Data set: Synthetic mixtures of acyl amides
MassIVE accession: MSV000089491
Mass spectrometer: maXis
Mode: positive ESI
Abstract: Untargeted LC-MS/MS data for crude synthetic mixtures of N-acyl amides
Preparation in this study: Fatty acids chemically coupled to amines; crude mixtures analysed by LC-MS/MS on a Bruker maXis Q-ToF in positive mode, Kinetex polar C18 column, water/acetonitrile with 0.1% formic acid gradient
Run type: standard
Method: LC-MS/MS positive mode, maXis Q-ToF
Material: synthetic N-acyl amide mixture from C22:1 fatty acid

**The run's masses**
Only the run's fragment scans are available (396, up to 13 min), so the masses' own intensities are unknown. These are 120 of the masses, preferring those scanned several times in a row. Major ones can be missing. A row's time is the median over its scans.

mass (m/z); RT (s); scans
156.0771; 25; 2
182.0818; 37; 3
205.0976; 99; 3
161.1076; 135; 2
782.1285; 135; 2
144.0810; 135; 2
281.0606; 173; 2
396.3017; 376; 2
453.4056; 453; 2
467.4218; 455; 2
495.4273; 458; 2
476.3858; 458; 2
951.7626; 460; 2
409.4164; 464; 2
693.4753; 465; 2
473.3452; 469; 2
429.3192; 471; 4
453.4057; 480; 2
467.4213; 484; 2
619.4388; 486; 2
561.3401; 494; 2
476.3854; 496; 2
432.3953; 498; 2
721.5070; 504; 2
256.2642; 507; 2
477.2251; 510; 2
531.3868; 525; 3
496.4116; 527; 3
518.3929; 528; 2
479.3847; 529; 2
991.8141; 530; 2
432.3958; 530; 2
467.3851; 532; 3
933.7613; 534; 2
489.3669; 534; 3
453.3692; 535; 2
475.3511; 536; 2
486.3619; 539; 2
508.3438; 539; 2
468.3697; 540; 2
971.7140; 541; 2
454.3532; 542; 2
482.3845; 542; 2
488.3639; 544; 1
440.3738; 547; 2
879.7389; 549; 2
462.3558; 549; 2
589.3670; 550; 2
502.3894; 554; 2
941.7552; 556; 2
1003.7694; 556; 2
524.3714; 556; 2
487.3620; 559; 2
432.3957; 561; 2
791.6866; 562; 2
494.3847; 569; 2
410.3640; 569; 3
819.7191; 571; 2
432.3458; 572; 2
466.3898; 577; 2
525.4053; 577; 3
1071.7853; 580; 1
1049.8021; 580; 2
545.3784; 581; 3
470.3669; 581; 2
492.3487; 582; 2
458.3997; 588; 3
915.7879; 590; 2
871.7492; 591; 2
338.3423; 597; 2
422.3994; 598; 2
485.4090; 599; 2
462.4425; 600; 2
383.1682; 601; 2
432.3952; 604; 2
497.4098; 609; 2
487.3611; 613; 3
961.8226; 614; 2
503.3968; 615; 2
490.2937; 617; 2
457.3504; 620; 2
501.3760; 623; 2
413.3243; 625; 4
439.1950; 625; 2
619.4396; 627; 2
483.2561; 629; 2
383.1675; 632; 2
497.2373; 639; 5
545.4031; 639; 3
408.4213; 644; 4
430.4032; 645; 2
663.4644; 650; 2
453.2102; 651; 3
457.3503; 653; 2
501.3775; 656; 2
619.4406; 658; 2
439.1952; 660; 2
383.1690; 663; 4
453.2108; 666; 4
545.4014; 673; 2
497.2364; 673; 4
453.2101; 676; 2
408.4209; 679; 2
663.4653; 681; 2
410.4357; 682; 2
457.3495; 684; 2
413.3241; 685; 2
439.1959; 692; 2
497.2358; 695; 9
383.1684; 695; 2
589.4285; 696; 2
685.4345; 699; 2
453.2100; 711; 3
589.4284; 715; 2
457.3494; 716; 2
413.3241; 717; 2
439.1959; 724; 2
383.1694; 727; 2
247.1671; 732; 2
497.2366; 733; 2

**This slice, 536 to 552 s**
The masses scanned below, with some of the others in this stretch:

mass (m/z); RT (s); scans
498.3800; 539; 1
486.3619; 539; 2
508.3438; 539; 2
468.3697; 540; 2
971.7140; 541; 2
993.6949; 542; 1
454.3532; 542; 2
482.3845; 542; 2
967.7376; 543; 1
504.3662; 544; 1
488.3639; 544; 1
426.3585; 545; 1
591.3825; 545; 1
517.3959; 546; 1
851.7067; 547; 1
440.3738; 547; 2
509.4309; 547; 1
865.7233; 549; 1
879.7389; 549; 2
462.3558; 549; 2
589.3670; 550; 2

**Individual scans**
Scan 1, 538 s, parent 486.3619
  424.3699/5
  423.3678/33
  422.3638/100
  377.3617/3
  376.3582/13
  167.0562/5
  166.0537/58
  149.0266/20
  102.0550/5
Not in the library, but it fragments like FA 22:1 amide of methionine offset by +15.9949 = +O. (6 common, 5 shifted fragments) Ion C27H52NO4S+, neutral C27H51NO4S. The formula is firmer than the structure.
Annotated peaks: 102.0550 = C4H8NO2+ | 149.0266 = C5H9O3S+ | 166.0537 = C5H12NO3S+ | 376.3582 = C25H46NO+ loss of C2H6O3S | 422.3638 = C26H48NO3+ loss of CH4OS

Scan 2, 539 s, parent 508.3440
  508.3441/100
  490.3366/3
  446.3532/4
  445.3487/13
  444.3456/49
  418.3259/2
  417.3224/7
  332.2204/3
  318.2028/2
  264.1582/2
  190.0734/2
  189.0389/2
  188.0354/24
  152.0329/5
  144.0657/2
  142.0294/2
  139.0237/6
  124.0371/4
Ion C27H51NNaO4S+, likely [M+Na]+ of C27H51NO4S; structure open. This ion alone may not settle the call. Confidence 0.93.
Annotated peaks: 124.0371 = C4H7NNaO2+ | 152.0329 = C5H7NNaO3+ | 264.1582 = C13H23NNaO3+ | 332.2204 = C18H31NNaO3+ loss of C9H20OS | 444.3456 = C26H47NNaO3+ loss of CH4OS | 508.3441 = precursor

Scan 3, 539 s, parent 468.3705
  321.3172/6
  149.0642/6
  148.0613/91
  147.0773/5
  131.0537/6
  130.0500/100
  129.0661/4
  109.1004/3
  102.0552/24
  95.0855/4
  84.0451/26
Ion C27H50NO5+, likely [M+H]+ of C27H49NO5; structure open. Confidence 0.99.
Annotated peaks: 84.0451 = C4H6NO+ | 95.0855 = C7H11+ | 102.0552 = C4H8NO2+ | 130.0500 = C5H8NO3+ | 148.0613 = C5H10NO4+ | 321.3172 = C22H41O+ loss of C5H9NO4

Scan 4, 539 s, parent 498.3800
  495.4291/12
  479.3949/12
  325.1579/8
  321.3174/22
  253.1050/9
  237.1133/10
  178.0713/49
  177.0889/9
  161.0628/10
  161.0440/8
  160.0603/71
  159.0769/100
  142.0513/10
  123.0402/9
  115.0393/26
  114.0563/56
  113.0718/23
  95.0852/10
Ion formula probably C28H52NO6+.

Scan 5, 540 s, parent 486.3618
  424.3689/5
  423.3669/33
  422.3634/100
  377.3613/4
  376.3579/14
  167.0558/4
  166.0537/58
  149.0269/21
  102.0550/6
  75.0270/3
Elutes with scan 2, and together they fit one molecule, C27H51NO4S, as [M+Na]+ there and [M+H]+ here. That would make the ion C27H52NO4S+.
Annotated peaks: 102.0550 = C4H8NO2+ | 149.0269 = C5H9O3S+ | 166.0537 = C5H12NO3S+ | 376.3579 = C25H46NO+ loss of C2H6O3S | 422.3634 = C26H48NO3+ loss of CH4OS

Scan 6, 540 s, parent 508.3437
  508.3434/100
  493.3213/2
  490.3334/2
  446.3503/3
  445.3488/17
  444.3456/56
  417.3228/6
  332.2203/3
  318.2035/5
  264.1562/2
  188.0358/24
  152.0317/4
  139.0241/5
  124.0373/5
Ion C27H51NNaO4S+, likely [M+Na]+ of C27H51NO4S; structure open. This ion alone may not settle the call. Confidence 0.92.
Annotated peaks: 124.0373 = C4H7NNaO2+ | 152.0317 = C5H7NNaO3+ | 188.0358 = C5H11NNaO3S+ | 318.2035 = C17H29NNaO3+ loss of C10H22OS | 332.2203 = C18H31NNaO3+ loss of C9H20OS | 444.3456 = C26H47NNaO3+ loss of CH4OS | 490.3334 = C27H49NNaO3S+ loss of H2O | 508.3434 = precursor

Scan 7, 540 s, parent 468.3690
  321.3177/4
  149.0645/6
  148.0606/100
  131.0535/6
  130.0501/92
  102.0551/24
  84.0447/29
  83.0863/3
Ion C27H50NO5+, likely [M+H]+ of C27H49NO5; structure open. Confidence 0.99.
Annotated peaks: 84.0447 = C4H6NO+ | 102.0551 = C4H8NO2+ | 130.0501 = C5H8NO3+ | 148.0606 = C5H10NO4+

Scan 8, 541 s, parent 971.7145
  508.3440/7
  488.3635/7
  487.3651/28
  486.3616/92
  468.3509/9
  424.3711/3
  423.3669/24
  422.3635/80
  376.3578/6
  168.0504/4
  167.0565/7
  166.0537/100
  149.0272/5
Comes out with scan 2, and the two masses fit one molecule, C27H51NO4S, as [M+Na]+ there and [2M+H]+ here. That would make the ion C54H103N2O8S2+.
Annotated peaks: 149.0272 = C5H9O3S+ | 166.0537 = C5H12NO3S+ | 376.3578 = C25H46NO+ | 422.3635 = C26H48NO3+ | 468.3509 = C27H50NO3S+ | 486.3616 = C27H52NO4S+ | 508.3440 = C32H46NO4+

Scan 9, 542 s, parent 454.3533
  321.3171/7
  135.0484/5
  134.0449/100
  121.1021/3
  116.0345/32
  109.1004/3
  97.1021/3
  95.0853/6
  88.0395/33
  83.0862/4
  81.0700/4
Tentatively the lipid FA 22:1 amide of aspartic acid (C26H47NO5, [M+H]+). Confidence 0.55.
Annotated peaks: 83.0862 = C6H11+ | 88.0395 = C3H6NO2+ | 95.0853 = C7H11+ | 116.0345 = C4H6NO3+ | 134.0449 = C4H8NO4+ | 321.3171 = C22H41O+ loss of C4H7NO4

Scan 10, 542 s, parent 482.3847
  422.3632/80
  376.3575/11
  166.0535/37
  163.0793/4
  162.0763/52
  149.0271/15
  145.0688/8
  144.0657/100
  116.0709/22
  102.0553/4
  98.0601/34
The ion is C28H52NO5+. Confidence 0.99.
Annotated peaks: 98.0601 = C5H8NO+ | 102.0553 = C4H8NO2+ | 116.0709 = C5H10NO2+ | 144.0657 = C6H10NO3+ | 162.0763 = C6H12NO4+ | 376.3575 = C25H46NO+ loss of C3H6O4 | 422.3632 = C26H48NO3+ loss of C2H4O2

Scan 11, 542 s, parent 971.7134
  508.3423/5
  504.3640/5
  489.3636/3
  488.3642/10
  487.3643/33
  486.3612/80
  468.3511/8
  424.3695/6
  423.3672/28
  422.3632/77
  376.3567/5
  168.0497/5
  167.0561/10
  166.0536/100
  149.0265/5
Appears at about the same time as scan 2, and together they fit one molecule, C27H51NO4S, as [M+Na]+ there and [2M+H]+ here. That would make the ion C54H103N2O8S2+.
Annotated peaks: 149.0265 = C5H9O3S+ | 166.0536 = C5H12NO3S+ | 168.0497 = C4H10NO6+ | 376.3567 = C25H46NO+ | 422.3632 = C26H48NO3+ | 468.3511 = C27H50NO3S+ | 486.3612 = C27H52NO4S+ | 504.3640 = C37H46N+ | 508.3423 = C32H46NO4+

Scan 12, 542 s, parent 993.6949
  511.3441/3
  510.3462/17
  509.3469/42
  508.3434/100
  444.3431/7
Comes out with scan 2, and the two masses fit one molecule, C27H51NO4S, as [M+Na]+ there and [2M+Na]+ here. That would make the ion C54H102N2NaO8S2+.

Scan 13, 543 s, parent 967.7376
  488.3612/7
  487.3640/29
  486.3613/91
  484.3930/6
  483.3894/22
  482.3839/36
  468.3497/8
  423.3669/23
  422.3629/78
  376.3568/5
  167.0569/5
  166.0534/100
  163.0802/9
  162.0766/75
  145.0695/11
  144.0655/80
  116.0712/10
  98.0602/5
Low-mass fragments fit 144.0655 C6H10NO3+, 116.0712 C5H10NO2+, 98.0602 C5H8NO+.

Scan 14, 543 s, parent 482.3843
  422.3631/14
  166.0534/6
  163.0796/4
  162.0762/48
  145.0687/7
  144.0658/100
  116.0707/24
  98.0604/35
The ion is C28H52NO5+. Confidence 0.99.
Annotated peaks: 98.0604 = C5H8NO+ | 116.0707 = C5H10NO2+ | 144.0658 = C6H10NO3+ | 162.0762 = C6H12NO4+ | 422.3631 = C26H48NO3+ loss of C2H4O2

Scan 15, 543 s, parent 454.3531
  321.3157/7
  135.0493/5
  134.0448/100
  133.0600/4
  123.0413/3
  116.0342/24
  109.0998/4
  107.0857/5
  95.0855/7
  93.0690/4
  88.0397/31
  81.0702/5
Tentatively the lipid FA 22:1 amide of aspartic acid (C26H47NO5, [M+H]+). Confidence 0.54.
Annotated peaks: 81.0702 = C6H9+ | 88.0397 = C3H6NO2+ | 95.0855 = C7H11+ | 107.0857 = C8H11+ | 116.0342 = C4H6NO3+ | 134.0448 = C4H8NO4+ | 321.3157 = C22H41O+ loss of C4H7NO4

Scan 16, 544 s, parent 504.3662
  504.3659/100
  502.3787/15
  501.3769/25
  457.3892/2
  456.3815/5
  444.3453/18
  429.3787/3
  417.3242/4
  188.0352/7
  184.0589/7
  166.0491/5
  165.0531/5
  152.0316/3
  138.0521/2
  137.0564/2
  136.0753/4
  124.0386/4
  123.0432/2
The ion is C28H51NNaO5+. This ion alone may not settle the call.

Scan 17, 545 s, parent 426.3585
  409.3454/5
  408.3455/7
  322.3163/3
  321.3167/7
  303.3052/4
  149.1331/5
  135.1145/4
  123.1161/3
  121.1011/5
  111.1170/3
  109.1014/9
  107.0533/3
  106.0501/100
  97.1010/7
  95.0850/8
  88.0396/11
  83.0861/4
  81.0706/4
The ion is C25H48NO4+. Confidence 1.00.
Annotated peaks: 81.0706 = C6H9+ | 83.0861 = C6H11+ | 88.0396 = C3H6NO2+ | 95.0850 = C7H11+ | 97.1010 = C7H13+ | 106.0501 = C3H8NO3+ | 109.1014 = C8H13+ | 121.1011 = C9H13+ | 149.1331 = C11H17+ | 321.3167 = C22H41O+ loss of C3H7NO3

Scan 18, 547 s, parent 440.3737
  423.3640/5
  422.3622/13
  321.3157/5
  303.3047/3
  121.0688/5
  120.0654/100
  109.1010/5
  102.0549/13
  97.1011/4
The ion is C26H50NO4+. Confidence 1.00.
Annotated peaks: 102.0549 = C4H8NO2+ | 109.1010 = C8H13+ | 120.0654 = C4H10NO3+ | 321.3157 = C22H41O+ loss of C4H9NO3 | 422.3622 = C26H48NO3+ loss of H2O

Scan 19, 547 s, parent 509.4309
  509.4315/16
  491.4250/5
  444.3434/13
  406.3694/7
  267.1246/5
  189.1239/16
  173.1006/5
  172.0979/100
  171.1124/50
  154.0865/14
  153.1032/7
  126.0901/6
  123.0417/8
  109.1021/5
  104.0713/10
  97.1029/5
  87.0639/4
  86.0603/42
The ion is C30H57N2O4+. Confidence 0.91.
Annotated peaks: 86.0603 = C4H8NO+ | 104.0713 = C4H10NO2+ | 109.1021 = C8H13+ | 153.1032 = C8H13N2O+ | 154.0865 = C8H12NO2+ | 171.1124 = C8H15N2O2+ | 172.0979 = C8H14NO3+ | 189.1239 = C8H17N2O3+ | 406.3694 = C26H48NO2+ loss of C4H9NO2 | 509.4315 = precursor

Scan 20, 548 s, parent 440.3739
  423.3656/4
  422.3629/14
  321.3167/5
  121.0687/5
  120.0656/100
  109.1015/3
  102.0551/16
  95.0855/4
The ion is C26H50NO4+. Confidence 1.00.
Annotated peaks: 95.0855 = C7H11+ | 102.0551 = C4H8NO2+ | 120.0656 = C4H10NO3+ | 321.3167 = C22H41O+ loss of C4H9NO3 | 422.3629 = C26H48NO3+ loss of H2O

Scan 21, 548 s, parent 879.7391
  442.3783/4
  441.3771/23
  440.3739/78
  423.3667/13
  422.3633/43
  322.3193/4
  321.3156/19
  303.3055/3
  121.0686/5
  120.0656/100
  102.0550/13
Ion formula probably C52H99N2O8+. This ion alone may not settle the call. Confidence 0.58.
Annotated peaks: 102.0550 = C4H8NO2+ | 120.0656 = C4H10NO3+ | 321.3156 = C22H41O+ | 422.3633 = C26H48NO3+ | 440.3739 = C26H50NO4+

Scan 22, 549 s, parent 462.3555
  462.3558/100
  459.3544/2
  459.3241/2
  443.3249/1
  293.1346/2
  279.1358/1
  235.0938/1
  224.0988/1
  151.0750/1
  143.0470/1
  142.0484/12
Ion C26H49NNaO4+, likely [M+Na]+ of C26H49NO4; structure open. This ion alone may not settle the call. Confidence 0.92.
Annotated peaks: 142.0484 = C4H9NNaO3+ | 151.0750 = C9H11O2+ | 235.0938 = C11H16NaO4+ | 462.3558 = precursor

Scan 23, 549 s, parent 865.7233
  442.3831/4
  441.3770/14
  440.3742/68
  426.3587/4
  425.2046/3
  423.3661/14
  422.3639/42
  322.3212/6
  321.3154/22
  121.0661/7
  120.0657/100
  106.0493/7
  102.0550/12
Low-mass fragments fit 120.0657 C4H10NO3+, 106.0493 C3H8NO3+, 102.0550 C4H8NO2+.

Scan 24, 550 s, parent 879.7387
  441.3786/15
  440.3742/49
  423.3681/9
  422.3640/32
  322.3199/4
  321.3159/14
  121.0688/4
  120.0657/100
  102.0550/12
Appears at about the same time as scan 22, and the two masses fit one molecule, C26H49NO4, as [M+Na]+ there and [2M+H]+ here. So this ion is probably C52H99N2O8+.
Annotated peaks: 102.0550 = C4H8NO2+ | 120.0657 = C4H10NO3+ | 321.3159 = C22H41O+ | 422.3640 = C26H48NO3+ | 440.3742 = C26H50NO4+

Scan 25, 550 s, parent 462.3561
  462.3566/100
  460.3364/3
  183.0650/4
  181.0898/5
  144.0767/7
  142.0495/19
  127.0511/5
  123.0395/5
Ion C26H49NNaO4+, likely [M+Na]+ of C26H49NO4; structure open. This ion alone may not settle the call. Confidence 0.92.
Annotated peaks: 142.0495 = C6H8NO3+ | 183.0650 = C9H11O4+ | 462.3566 = precursor

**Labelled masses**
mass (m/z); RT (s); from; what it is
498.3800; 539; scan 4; tentatively C28H52NO6+
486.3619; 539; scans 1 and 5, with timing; probably [M+H]+ of the molecule that gives 508.3438 (C27H51NO4S)
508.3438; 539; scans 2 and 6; probably C27H51NO4S [M+Na]+
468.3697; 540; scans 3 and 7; probably C27H49NO5 [M+H]+
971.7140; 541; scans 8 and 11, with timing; probably [2M+H]+ of the molecule that gives 508.3438 (C27H51NO4S)
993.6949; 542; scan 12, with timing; probably [2M+Na]+ of the molecule that gives 508.3438 (C27H51NO4S)
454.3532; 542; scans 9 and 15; tentatively FA 22:1 amide of aspartic acid, C26H47NO5 [M+H]+
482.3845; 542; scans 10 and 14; C28H52NO5+
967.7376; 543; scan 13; not assigned
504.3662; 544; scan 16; probably C28H51NNaO5+
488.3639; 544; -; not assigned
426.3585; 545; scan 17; C25H48NO4+
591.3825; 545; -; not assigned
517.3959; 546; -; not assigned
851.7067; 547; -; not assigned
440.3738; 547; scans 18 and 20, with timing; probably [M+H]+ of the molecule that gives 462.3558 (C26H49NO4)
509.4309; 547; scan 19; C30H57N2O4+
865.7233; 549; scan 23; not assigned
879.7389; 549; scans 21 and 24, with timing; probably [2M+H]+ of the molecule that gives 462.3558 (C26H49NO4)
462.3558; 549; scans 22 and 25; probably C26H49NO4 [M+Na]+
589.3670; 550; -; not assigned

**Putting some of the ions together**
- At 539 s, 4 masses probably come from one molecule, C27H51NO4S: 508.3438 [M+Na]+, 486.3619 [M+H]+, 971.7140 [2M+H]+ and 993.6949 [2M+Na]+.
- At 549 s, 3 masses probably come from one molecule, C26H49NO4: 462.3558 [M+Na]+, 440.3738 [M+H]+ and 879.7389 [2M+H]+.